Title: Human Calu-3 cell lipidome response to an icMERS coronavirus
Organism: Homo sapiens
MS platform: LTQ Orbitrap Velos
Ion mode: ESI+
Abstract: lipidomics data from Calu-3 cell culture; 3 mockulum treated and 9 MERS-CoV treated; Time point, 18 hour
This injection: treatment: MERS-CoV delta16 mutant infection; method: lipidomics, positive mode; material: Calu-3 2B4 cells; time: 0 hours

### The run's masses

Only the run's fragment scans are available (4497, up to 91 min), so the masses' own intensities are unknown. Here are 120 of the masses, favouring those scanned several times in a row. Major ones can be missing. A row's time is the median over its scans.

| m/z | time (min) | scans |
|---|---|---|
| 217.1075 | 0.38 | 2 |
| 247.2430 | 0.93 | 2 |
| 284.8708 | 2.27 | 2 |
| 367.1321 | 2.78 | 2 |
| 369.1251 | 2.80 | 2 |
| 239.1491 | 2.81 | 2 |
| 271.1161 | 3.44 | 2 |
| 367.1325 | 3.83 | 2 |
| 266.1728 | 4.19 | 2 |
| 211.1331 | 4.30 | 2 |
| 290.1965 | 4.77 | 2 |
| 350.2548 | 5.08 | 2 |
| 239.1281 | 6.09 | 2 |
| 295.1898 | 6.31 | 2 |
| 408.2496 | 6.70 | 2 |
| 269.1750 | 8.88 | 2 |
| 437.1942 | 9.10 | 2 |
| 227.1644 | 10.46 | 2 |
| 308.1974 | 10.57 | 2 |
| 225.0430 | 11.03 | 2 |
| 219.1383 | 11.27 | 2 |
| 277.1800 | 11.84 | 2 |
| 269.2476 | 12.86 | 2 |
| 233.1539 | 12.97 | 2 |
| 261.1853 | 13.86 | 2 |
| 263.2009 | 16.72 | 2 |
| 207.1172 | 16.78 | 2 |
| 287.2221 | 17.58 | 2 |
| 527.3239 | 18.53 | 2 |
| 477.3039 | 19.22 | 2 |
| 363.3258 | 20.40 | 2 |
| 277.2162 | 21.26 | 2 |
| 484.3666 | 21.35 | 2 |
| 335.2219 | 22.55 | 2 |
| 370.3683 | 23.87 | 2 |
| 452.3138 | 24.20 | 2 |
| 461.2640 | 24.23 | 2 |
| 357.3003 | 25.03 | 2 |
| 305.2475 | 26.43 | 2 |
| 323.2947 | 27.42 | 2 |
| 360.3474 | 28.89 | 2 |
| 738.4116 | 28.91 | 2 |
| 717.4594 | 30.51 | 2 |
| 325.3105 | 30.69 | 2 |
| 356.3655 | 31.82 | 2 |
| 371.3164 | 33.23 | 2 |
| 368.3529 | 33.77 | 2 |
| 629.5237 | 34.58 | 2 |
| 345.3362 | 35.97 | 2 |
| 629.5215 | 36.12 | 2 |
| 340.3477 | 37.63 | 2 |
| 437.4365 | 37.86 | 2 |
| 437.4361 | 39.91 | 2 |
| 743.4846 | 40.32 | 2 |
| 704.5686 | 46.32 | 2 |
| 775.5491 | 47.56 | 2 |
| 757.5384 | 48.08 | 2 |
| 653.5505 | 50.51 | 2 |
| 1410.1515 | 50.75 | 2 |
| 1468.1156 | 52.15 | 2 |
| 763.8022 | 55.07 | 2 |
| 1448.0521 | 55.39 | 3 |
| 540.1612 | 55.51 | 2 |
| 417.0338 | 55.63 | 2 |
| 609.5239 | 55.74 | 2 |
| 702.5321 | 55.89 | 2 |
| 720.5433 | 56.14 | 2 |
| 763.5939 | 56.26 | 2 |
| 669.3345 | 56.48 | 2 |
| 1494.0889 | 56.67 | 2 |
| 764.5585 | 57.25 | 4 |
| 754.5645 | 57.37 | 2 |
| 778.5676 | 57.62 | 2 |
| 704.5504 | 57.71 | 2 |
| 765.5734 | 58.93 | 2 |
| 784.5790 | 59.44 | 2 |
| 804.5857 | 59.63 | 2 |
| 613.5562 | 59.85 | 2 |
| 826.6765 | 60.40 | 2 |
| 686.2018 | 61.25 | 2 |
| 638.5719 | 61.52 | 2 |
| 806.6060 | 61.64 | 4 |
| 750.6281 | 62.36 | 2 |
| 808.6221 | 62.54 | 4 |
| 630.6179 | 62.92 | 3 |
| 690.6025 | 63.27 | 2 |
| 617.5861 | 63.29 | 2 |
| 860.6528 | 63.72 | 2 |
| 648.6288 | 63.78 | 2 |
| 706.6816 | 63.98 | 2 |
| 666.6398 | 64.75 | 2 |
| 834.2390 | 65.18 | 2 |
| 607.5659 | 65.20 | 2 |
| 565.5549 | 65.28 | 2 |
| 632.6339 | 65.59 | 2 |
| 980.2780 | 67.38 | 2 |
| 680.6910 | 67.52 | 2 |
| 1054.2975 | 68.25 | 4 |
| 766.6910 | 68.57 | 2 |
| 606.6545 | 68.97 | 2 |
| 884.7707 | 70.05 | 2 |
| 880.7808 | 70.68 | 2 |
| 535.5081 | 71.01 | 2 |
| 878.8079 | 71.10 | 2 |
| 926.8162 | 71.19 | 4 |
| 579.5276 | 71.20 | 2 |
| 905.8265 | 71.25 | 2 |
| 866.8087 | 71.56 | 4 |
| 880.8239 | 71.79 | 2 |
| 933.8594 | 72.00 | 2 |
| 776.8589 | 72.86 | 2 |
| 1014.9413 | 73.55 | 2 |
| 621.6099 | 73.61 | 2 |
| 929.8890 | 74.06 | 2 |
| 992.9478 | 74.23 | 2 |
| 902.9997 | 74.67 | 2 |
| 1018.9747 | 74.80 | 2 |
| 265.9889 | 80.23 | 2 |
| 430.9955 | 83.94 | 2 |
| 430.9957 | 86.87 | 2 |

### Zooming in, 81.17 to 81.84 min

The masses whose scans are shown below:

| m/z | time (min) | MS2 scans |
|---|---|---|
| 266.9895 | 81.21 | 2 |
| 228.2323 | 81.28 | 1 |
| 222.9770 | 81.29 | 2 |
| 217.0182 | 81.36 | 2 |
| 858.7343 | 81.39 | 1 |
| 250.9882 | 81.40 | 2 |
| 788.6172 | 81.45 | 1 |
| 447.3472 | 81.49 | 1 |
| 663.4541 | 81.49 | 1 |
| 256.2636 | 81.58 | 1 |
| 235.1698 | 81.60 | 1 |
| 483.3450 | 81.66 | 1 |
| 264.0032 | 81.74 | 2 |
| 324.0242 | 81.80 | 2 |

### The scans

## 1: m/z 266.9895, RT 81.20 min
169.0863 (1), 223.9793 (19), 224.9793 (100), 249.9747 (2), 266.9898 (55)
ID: Reads as inorganic or metal-containing ion.

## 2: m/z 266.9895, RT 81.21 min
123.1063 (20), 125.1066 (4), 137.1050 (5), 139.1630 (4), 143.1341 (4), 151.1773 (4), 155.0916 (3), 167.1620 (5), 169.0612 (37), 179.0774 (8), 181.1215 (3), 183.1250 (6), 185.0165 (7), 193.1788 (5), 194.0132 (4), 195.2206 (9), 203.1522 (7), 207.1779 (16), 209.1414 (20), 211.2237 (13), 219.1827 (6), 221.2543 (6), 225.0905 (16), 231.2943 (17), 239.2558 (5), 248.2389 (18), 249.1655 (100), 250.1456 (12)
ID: Reads as inorganic or metal-containing ion. A better scan would help confirm this.

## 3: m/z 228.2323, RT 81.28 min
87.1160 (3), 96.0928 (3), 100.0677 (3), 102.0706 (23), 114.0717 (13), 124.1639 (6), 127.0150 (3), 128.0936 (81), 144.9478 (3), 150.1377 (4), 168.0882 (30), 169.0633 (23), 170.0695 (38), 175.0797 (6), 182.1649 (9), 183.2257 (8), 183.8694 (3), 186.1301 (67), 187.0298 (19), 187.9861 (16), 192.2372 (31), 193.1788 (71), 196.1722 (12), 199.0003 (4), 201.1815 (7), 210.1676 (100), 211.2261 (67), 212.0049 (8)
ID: Tentative composition C14H30NO+. Some main peaks are unassigned, so the spectrum may be mixed.

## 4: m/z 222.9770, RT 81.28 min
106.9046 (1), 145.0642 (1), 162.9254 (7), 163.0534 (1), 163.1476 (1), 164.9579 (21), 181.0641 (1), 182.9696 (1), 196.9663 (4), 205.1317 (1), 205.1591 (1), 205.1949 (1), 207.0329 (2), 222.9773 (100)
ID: Reads as inorganic or metal-containing ion.

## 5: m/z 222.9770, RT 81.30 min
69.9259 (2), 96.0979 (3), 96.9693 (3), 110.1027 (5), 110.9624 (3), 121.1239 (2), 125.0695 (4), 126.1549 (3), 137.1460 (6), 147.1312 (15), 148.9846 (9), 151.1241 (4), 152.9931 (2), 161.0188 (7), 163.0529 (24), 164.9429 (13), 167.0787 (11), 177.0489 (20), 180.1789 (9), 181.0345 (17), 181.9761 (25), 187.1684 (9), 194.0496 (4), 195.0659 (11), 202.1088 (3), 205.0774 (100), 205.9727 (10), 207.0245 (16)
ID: Reads as inorganic or metal-containing ion. A better scan would help confirm this.

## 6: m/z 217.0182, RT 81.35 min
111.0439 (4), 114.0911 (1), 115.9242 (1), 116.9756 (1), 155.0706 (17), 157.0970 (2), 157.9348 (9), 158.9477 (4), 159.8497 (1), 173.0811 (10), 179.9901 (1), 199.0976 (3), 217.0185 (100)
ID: By mass alone: 111.0439 C6H7O2+.

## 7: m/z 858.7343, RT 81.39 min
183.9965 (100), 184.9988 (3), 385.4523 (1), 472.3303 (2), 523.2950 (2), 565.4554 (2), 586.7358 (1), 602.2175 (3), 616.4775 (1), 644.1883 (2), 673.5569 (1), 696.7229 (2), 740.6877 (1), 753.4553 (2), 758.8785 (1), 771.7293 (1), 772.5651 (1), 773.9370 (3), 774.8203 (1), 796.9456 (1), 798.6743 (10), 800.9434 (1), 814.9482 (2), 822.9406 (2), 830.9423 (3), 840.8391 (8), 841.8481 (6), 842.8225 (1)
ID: Tentative composition C50H101NO7P+. This ion alone may not settle the call.

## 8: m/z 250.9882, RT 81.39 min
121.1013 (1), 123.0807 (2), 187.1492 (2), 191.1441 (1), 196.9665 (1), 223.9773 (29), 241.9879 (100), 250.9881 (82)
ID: Reads as inorganic or metal-containing ion.

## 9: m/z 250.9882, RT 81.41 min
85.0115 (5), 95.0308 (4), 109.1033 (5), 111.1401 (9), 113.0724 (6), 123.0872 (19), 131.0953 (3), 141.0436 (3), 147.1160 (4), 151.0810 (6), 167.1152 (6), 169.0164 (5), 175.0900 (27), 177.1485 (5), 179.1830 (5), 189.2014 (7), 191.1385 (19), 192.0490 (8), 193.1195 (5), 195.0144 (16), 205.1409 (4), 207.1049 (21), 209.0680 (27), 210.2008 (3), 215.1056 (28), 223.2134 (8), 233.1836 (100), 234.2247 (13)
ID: Reads as inorganic or metal-containing ion. A better scan would help confirm this.

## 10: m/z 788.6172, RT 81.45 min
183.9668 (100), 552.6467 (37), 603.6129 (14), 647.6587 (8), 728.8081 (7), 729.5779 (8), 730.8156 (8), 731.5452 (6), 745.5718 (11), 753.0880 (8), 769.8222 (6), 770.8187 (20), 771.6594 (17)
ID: Tentative composition C44H87NO8P+.

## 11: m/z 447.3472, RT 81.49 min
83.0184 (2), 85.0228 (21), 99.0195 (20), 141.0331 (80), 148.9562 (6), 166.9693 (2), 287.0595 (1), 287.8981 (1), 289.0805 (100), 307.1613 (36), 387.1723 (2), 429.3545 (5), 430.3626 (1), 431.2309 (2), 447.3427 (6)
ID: Tentative composition C28H47O4+. A better scan would help confirm this. Some main peaks are unassigned, so the spectrum may be mixed.

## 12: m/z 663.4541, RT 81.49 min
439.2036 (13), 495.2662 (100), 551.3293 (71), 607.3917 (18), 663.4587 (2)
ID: [M+H]+ of C42H63O4P; best candidate, uncertain: Tris(2,4-di-tert-butylphenyl)phosphate, CC(C)(C)c1ccc(OP(=O)(Oc2ccc(C(C)(C)C)cc2C(C)(C)C)Oc2ccc(C(C)(C)C)cc2C(C)(C)C)c(C(C)(C)C)c1.
Peaks:
m/z 663.4587 C42H64O4P+ (precursor)
m/z 607.3917 C38H56O4P+ (C4H8 lost)
m/z 551.3293 C34H48O4P+
m/z 495.2662 C30H40O4P+
m/z 439.2036 C26H32O4P+
Structure candidates for C42H63O4P [M+H]+, most likely first:
54% Tris(2,4-di-tert-butylphenyl)phosphate, CC(C)(C)c1ccc(OP(=O)(Oc2ccc(C(C)(C)C)cc2C(C)(C)C)Oc2ccc(C(C)(C)C)cc2C(C)(C)C)c(C(C)(C)C)c1
4% tris(3,5-ditert-butylphenyl) phosphate, CC(C)(C)c1cc(OP(=O)(Oc2cc(C(C)(C)C)cc(C(C)(C)C)c2)Oc2cc(C(C)(C)C)cc(C(C)(C)C)c2)cc(C(C)(C)C)c1
42% something else

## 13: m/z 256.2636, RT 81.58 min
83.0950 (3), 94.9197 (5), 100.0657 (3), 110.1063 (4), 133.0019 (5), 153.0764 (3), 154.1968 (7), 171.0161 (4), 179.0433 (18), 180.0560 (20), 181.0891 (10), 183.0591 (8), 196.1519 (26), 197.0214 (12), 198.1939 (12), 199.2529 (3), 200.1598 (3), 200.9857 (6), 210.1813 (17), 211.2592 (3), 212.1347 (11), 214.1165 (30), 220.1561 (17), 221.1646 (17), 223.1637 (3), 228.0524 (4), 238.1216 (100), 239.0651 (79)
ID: Tentative composition C16H34NO+. Some main peaks are unassigned, so the spectrum may be mixed.

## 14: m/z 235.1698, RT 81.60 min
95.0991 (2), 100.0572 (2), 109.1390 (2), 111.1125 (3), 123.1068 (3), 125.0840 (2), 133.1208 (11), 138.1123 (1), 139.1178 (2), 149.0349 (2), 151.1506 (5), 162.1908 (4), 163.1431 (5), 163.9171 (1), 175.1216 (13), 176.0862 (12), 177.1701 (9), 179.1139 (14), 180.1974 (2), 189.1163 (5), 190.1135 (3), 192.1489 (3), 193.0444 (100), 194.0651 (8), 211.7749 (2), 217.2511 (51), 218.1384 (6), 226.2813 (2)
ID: Tentative composition C15H23O2+. A better scan would help confirm this. Some main peaks are unassigned, so the spectrum may be mixed.

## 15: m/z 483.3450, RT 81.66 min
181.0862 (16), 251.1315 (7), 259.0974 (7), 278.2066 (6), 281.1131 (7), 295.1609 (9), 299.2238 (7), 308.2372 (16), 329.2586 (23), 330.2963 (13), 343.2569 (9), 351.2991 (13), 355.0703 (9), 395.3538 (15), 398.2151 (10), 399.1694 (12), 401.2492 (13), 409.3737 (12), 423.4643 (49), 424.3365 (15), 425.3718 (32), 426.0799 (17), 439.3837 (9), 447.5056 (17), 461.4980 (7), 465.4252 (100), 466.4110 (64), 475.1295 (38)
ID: Tentative composition C29H48NaO4+. This ion alone may not settle the call.

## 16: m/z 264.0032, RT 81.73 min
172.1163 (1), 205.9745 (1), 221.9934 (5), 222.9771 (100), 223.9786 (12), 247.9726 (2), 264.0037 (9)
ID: Reads as inorganic or metal-containing ion.

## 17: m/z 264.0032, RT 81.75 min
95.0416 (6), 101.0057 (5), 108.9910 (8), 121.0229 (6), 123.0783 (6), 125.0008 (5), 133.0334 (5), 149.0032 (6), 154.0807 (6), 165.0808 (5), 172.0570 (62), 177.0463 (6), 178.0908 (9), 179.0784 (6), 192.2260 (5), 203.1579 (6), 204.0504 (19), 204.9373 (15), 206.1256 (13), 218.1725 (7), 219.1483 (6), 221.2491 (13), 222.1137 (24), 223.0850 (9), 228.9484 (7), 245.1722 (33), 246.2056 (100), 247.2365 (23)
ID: Tentative composition C4H12NO8P2+. Some main peaks are unassigned, so the spectrum may be mixed.

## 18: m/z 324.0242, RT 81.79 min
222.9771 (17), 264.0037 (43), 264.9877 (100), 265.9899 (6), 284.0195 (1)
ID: Ranked ion formulas (unconfirmed): C11H12NNaO7P+, score 0.25; C6H16NO10P2+, score 0.09. Neutral losses: C2H4O2 to 264.0037.

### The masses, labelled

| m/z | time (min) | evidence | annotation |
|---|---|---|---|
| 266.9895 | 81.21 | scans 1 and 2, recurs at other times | probably an inorganic or metal-containing ion (perhaps background, or a peak's tail) |
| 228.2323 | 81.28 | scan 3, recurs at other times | tentatively C14H30NO+ (the spectrum may be mixed) (perhaps background, or a peak's tail) |
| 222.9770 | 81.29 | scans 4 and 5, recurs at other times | probably an inorganic or metal-containing ion (perhaps background, or a peak's tail) |
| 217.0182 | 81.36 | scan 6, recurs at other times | unlabelled (perhaps background, or a peak's tail) |
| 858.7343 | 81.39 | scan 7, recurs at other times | tentatively C50H101NO7P+ (perhaps background, or a peak's tail) |
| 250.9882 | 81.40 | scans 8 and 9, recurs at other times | probably an inorganic or metal-containing ion (perhaps background, or a peak's tail) |
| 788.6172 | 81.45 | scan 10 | tentatively C44H87NO8P+ |
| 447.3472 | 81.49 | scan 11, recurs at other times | tentatively C28H47O4+ (the spectrum may be mixed) (perhaps background, or a peak's tail) |
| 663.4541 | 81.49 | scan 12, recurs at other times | tentatively Tris(2,4-di-tert-butylphenyl)phosphate, C42H63O4P [M+H]+, usually a lab contaminant (perhaps background, or a peak's tail) |
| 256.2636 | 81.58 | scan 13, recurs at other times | tentatively C16H34NO+ (the spectrum may be mixed) (perhaps background, or a peak's tail) |
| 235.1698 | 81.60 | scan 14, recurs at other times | tentatively C15H23O2+ (the spectrum may be mixed) (perhaps background, or a peak's tail) |
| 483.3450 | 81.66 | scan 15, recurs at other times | tentatively C29H48NaO4+ (perhaps background, or a peak's tail) |
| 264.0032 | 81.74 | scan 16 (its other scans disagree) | probably an inorganic or metal-containing ion |
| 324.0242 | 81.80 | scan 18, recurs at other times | unlabelled (perhaps background, or a peak's tail) |